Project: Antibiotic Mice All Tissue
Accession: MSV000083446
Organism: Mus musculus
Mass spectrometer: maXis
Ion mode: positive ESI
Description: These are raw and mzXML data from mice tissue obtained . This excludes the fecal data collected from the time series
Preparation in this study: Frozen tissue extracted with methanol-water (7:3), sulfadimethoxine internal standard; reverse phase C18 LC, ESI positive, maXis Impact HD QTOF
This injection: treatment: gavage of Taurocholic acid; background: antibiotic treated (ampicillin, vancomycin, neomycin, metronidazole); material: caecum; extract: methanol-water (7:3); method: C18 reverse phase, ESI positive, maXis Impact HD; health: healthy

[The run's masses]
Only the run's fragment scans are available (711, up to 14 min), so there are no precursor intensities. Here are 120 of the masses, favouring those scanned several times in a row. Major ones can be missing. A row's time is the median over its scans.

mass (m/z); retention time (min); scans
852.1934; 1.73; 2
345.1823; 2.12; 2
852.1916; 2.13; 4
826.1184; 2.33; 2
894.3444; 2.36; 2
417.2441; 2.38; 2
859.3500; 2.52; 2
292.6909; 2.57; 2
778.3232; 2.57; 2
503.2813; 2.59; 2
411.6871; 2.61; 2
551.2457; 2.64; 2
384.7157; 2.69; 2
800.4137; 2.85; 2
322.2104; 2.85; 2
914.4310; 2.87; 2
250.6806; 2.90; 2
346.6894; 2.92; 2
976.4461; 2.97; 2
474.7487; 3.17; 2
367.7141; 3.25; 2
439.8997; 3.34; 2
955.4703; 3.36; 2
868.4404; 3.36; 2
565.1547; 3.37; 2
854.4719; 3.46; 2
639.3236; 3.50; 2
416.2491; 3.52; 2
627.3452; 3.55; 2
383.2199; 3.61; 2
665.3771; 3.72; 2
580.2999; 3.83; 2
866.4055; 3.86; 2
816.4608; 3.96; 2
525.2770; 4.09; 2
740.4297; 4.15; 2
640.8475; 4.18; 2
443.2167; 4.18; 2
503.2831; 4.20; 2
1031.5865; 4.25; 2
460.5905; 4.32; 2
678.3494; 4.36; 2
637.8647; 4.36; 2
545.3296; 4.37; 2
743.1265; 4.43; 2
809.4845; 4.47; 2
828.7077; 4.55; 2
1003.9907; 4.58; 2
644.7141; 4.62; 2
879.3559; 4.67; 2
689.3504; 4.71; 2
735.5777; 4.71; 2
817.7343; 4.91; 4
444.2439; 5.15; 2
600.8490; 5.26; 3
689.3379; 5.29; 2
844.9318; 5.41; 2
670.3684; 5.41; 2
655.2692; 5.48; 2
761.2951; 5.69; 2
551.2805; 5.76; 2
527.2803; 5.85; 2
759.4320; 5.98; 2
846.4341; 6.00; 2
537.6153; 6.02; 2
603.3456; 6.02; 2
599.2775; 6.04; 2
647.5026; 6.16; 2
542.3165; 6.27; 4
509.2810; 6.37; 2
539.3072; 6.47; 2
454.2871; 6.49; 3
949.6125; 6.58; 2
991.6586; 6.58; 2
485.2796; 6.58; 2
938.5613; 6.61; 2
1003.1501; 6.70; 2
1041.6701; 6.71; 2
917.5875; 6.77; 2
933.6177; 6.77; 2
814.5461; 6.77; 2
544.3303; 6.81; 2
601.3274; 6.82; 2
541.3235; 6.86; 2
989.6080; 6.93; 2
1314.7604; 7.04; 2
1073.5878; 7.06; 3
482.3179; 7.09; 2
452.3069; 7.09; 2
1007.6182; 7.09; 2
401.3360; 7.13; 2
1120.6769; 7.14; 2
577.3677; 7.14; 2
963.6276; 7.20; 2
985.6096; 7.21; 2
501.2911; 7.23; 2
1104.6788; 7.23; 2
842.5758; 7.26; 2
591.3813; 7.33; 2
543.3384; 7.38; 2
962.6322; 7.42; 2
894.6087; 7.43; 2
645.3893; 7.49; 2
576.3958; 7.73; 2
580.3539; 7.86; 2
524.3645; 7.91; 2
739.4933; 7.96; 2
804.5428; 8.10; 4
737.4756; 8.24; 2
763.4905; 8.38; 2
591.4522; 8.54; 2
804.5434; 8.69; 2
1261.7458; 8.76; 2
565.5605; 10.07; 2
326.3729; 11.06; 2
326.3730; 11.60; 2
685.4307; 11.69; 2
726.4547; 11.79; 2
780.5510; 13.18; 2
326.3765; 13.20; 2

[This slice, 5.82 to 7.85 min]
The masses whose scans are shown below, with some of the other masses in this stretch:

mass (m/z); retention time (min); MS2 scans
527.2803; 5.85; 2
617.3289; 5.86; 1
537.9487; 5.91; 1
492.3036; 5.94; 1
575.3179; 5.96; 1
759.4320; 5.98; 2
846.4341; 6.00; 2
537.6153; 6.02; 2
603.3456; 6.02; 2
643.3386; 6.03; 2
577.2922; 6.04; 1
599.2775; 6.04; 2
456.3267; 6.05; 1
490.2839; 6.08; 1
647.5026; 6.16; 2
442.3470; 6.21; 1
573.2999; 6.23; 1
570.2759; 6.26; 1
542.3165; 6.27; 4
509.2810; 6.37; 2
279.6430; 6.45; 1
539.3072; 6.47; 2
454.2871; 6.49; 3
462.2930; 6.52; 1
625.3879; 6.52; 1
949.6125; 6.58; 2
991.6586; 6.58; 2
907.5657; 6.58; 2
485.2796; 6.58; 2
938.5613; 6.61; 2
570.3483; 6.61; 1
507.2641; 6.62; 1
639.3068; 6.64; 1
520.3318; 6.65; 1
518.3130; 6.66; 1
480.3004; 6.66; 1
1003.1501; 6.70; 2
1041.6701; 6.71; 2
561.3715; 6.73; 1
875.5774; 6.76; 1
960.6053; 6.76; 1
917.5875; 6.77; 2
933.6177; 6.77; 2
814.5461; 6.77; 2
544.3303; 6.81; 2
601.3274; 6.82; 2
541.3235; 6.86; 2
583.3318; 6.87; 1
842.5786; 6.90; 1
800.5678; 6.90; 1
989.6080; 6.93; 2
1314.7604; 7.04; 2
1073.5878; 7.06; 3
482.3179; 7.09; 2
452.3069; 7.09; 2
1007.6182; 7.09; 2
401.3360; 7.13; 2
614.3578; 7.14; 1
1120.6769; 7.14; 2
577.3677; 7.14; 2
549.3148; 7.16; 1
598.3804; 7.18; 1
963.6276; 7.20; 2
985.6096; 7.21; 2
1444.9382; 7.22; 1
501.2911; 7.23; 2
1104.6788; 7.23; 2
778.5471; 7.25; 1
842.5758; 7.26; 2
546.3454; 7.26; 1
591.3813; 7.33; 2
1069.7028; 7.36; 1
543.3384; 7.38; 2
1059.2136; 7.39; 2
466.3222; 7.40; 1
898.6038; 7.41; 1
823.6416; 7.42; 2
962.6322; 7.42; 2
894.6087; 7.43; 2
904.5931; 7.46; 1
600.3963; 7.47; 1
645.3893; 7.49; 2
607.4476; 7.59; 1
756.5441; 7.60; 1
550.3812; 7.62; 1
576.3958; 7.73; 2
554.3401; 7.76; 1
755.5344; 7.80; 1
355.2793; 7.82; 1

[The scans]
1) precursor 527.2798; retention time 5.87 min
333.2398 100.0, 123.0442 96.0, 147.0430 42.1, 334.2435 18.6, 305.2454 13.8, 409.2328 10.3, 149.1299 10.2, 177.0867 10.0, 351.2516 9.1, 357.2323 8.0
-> Ion formula probably C27H43O10+. This scan alone may not settle the call. (p = 0.73).
Peaks: 123.0442: C7H7O2+ | 147.0430: C9H7O2+ | 305.2454: C20H33O2+ | 333.2398: C21H33O3+ | 351.2516: C21H35O4+

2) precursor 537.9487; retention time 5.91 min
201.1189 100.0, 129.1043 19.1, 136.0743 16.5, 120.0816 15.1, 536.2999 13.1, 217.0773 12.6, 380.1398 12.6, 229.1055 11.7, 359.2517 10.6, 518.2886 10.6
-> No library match. No formula scored well.

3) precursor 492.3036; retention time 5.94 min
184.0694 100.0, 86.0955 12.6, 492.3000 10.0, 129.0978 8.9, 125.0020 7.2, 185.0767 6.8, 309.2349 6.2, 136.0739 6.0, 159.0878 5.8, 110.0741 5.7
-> Ion formula probably C24H47NO7P+. This scan alone may not settle the call.

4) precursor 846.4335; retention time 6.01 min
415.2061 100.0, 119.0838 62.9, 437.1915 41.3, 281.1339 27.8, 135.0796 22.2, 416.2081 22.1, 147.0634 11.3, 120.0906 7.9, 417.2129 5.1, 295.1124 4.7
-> Ion formula probably C48H64NO12+. Another ion of the same compound would help confirm this. (p = 0.72).
Peaks: 135.0796: C9H11O+ | 281.1339: C22H17+ | 295.1124: C22H15O+ | 415.2061: C31H27O+

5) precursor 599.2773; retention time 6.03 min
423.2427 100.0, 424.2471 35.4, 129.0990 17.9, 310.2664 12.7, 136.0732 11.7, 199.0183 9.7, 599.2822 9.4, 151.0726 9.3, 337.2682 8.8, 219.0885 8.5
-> Ion formula probably C31H44NaO10+. This scan alone may not settle the call. Much of the strong signal is not assigned to this ion.

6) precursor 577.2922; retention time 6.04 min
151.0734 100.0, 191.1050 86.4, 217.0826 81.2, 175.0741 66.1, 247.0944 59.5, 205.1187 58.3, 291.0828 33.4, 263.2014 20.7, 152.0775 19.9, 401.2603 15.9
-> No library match. No formula scored well. Mass differences fit C6H8O6 to 401.2603.

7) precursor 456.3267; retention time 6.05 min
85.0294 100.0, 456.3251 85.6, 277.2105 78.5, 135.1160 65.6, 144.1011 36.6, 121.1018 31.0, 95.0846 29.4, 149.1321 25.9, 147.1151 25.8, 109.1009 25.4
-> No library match. No formula scored well. Low-mass fragments fit 149.1321 C11H17+, 121.1018 C9H13+, 109.1009 C8H13+, 85.0294 C4H5O2+.

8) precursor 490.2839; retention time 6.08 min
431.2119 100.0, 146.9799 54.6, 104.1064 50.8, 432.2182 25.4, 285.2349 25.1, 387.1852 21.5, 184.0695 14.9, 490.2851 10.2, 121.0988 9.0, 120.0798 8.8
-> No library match. No formula scored well. Mass differences fit C3H9N to 431.2119. Low-mass fragments fit 104.1064 C5H14NO+.

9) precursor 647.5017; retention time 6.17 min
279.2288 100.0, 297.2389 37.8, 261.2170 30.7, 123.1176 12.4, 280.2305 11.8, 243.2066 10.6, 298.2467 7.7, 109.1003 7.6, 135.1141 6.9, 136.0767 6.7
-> Ion formula probably C36H72O7P+. This scan alone may not settle the call. Much of the strong signal is not assigned to this ion.

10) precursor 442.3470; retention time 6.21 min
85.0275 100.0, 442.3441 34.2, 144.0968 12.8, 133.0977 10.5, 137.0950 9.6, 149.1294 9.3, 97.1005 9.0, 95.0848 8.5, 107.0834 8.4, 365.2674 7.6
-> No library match. No formula scored well. Low-mass fragments fit 97.1005 C7H13+.

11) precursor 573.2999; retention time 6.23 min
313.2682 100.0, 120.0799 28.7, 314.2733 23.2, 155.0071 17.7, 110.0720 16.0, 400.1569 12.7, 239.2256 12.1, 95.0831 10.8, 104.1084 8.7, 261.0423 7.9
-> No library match. No formula scored well.

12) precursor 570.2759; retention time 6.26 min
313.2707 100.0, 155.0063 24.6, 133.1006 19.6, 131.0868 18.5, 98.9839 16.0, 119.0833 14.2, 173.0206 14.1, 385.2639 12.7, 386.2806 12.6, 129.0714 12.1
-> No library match. No formula scored well. Low-mass fragments fit 133.1006 C10H13+.

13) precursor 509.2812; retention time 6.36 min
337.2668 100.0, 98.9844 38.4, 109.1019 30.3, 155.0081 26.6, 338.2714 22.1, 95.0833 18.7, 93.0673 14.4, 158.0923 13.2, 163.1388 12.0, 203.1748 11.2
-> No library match. No formula scored well. Low-mass fragments fit 109.1019 C8H13+.

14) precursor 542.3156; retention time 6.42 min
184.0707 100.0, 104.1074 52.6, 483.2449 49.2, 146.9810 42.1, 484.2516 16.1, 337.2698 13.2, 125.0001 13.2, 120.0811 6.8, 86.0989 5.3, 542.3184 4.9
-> Ion formula probably C26H50NNaO7P+. (p = 0.73). Likely class: Glycerophospholipids.
Peaks: 104.1074: C5H14NO+ | 146.9810: C2H5NaO4P+ | 337.2698: C19H38NaO3+ | 483.2449: C23H41NaO7P+ | 542.3184: C26H50NNaO7P+ (precursor)

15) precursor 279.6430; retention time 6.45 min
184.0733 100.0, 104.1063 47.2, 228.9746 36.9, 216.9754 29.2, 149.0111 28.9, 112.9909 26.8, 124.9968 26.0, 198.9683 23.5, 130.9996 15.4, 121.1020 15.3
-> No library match. No formula scored well.

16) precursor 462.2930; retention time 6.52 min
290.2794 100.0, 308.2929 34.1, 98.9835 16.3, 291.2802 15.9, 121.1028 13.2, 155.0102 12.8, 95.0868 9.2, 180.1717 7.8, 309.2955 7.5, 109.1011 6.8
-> Ion formula probably C23H45NO6P+. This scan alone may not settle the call.

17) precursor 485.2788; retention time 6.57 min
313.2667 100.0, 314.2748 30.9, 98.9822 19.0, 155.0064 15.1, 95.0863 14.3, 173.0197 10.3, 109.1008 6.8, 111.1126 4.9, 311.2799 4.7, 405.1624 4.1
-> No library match. No formula scored well. Low-mass fragments fit 109.1008 C8H13+, 95.0863 C7H11+.

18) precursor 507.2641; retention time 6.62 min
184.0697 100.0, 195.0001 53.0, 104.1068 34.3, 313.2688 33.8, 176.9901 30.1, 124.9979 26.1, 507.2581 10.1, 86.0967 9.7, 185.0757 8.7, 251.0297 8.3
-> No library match. No formula scored well. Low-mass fragments fit 104.1068 C5H14NO+, 86.0967 C5H12N+.

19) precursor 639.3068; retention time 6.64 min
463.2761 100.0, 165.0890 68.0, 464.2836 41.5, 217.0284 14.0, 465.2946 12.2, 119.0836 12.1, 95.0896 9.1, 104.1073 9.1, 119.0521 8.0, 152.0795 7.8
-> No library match. No formula scored well. Mass differences fit C6H8O6 to 463.2761. Low-mass fragments fit 104.1073 C5H14NO+.

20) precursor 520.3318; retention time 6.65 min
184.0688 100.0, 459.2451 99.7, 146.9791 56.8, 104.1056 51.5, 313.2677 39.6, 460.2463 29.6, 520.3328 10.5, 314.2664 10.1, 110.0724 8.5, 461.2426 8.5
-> Ion formula probably C24H50NNaO7P+. What was isolated is the M+2 isotope of that ion. (p = 0.60)

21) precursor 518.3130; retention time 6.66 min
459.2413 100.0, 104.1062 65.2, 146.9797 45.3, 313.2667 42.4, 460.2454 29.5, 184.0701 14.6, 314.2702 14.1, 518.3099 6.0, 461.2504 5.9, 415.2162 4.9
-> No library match. No formula scored well. Mass differences fit C3H9N to 459.2413. Low-mass fragments fit 104.1062 C5H14NO+.

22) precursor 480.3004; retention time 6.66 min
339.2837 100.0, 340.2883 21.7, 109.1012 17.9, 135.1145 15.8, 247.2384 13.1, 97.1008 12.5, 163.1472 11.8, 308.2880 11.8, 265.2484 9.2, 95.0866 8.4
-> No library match. No formula scored well. Mass differences fit C2H8NO4P to 339.2837. Low-mass fragments fit 109.1012 C8H13+, 97.1008 C7H13+.

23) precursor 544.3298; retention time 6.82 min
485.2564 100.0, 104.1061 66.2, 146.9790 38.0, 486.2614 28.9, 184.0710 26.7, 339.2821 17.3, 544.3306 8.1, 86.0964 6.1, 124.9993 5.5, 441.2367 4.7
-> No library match. No formula scored well. Mass differences fit C3H9N to 485.2564. Low-mass fragments fit 104.1061 C5H14NO+, 86.0964 C5H12N+.

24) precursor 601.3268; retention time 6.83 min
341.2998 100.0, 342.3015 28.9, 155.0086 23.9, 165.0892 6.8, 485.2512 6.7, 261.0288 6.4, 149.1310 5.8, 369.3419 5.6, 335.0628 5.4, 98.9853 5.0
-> Ion formula probably C32H51NaO7P+. Another ion of the same compound would help confirm this.

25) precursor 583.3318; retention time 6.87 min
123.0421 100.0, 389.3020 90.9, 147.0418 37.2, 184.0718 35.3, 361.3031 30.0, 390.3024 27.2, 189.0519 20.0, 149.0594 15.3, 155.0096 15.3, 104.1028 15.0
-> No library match. No formula scored well.

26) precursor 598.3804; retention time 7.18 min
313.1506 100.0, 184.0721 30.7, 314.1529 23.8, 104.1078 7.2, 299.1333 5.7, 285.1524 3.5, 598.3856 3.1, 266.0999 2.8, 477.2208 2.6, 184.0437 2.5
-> Ion formula probably C32H57NO7P+. This scan alone may not settle the call.

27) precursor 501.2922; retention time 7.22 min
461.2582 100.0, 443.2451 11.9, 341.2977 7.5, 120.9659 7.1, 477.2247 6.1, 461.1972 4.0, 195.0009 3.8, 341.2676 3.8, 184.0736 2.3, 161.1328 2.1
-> Ion formula probably C24H47NaO7P+. Another ion of the same compound would help confirm this. Much of the strong signal is not assigned to this ion.

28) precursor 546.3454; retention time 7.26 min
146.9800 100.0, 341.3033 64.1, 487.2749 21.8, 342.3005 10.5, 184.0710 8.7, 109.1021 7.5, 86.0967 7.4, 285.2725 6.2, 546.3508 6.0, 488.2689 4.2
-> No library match. No formula scored well. Low-mass fragments fit 109.1021 C8H13+, 86.0967 C5H12N+.

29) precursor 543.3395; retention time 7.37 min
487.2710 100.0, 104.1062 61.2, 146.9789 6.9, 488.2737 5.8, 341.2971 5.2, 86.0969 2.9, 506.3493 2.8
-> Ion formula probably C24H52N2O9P+. Another ion of the same compound would help confirm this. Much of the strong signal is not assigned to this ion.

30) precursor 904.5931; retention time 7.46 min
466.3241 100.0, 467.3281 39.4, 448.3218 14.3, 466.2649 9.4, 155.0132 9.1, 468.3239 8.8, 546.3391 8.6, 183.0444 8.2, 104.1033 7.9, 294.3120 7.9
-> Ion formula probably C47H87NO13P+. Another ion of the same compound would help confirm this. (p = 0.65).
Peaks: 183.0444: C12H7O2+ | 448.3218: C30H42NO2+ | 546.3391: C24H53NO10P+

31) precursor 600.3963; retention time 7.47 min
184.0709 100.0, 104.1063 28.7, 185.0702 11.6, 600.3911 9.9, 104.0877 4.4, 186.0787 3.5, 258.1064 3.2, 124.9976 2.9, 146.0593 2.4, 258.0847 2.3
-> Ion formula probably C32H59NO7P+. This scan alone may not settle the call.

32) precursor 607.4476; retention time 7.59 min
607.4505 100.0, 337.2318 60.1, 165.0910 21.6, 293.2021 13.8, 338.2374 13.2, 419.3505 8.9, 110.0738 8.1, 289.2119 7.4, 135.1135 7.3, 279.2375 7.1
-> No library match. No formula scored well.

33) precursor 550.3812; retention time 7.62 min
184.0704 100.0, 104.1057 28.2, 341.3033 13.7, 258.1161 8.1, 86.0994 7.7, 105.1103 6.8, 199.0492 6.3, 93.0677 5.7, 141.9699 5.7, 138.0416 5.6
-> Ion formula probably C28H57NO7P+. This scan alone may not settle the call.

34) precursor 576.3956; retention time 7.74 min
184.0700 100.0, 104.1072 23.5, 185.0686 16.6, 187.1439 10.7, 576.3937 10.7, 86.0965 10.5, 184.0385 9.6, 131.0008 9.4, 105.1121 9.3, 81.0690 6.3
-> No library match. No formula scored well. Low-mass fragments fit 104.1072 C5H14NO+, 86.0965 C5H12N+.

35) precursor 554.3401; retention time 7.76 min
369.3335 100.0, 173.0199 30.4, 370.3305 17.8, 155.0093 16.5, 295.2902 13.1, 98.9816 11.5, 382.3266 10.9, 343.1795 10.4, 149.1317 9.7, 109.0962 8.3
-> Tentatively the lipid LPS 20:0 (C26H52NO9P, [M+H]+). This scan alone may not settle the call. (p = 0.68).
Peaks: 149.1317: C11H17+ | 155.0093: C3H8O5P+ | 173.0199: C3H10O6P+ | 369.3335: C23H45O3+ | 370.3305: C22H44NO3+

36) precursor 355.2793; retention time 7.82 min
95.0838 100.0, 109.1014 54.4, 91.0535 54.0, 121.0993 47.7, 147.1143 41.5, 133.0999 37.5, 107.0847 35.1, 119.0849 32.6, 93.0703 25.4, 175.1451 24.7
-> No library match. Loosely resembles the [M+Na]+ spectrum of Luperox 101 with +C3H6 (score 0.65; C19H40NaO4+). No formula scored well. Low-mass fragments fit 119.0849 C9H11+, 109.1014 C8H13+, 93.0703 C7H9+.

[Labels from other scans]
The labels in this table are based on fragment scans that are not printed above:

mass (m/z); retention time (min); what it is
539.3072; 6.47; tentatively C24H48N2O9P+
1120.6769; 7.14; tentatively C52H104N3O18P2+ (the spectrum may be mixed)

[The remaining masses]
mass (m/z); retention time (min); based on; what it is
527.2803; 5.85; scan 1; tentatively C27H43O10+
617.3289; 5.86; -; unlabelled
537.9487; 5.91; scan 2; unlabelled
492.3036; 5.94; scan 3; tentatively C24H47NO7P+
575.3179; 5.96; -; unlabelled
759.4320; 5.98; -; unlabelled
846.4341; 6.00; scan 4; tentatively C48H64NO12+
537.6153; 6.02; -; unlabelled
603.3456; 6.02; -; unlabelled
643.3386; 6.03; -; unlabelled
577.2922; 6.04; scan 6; unlabelled
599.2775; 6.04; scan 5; tentatively C31H44NaO10+ (the spectrum may be mixed)
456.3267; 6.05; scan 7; unlabelled
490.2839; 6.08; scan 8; unlabelled
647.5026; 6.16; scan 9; tentatively C36H72O7P+ (the spectrum may be mixed)
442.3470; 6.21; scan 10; unlabelled
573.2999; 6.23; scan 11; unlabelled
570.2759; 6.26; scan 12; unlabelled
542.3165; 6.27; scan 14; tentatively C26H50NNaO7P+
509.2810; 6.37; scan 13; unlabelled
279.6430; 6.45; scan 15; unlabelled
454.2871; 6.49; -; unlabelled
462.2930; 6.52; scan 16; tentatively C23H45NO6P+
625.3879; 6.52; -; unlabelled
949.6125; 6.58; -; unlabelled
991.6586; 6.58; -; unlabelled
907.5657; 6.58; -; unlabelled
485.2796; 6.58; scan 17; unlabelled
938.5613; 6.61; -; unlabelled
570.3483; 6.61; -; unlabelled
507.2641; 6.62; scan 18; unlabelled
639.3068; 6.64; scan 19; unlabelled
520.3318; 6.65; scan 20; perhaps an isotope peak of C24H50NNaO7P+
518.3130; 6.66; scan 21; unlabelled
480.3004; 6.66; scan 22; unlabelled
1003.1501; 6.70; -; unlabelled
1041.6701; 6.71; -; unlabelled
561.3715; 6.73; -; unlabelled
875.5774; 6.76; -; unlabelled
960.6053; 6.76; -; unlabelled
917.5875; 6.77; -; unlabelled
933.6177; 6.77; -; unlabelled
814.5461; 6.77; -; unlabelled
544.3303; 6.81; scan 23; unlabelled
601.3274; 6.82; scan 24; tentatively C32H51NaO7P+
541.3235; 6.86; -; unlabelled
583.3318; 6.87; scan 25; unlabelled
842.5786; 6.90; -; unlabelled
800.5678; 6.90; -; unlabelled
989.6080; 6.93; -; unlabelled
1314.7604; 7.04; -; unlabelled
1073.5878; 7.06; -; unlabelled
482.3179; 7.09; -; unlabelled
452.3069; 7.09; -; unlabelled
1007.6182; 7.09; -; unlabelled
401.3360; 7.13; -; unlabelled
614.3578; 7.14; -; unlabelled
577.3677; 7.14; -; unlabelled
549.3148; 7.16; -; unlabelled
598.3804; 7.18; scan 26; tentatively C32H57NO7P+
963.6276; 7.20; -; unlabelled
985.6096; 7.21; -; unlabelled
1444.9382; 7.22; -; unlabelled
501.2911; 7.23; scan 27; tentatively C24H47NaO7P+ (the spectrum may be mixed)
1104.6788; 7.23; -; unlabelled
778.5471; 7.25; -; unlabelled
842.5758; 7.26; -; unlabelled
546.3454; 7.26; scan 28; unlabelled
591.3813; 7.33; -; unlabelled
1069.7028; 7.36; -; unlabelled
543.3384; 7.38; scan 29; tentatively C24H52N2O9P+ (the spectrum may be mixed)
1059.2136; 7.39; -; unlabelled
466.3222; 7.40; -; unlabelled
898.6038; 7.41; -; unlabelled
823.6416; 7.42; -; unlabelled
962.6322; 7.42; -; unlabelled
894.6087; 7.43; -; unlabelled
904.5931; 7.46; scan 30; tentatively C47H87NO13P+
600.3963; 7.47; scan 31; tentatively C32H59NO7P+
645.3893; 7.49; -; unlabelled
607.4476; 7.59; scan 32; unlabelled
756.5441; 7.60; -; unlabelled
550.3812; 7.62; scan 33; tentatively C28H57NO7P+
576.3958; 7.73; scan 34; unlabelled
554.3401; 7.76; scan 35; tentatively LPS 20:0, C26H52NO9P [M+H]+
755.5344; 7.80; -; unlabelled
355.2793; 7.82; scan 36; unlabelled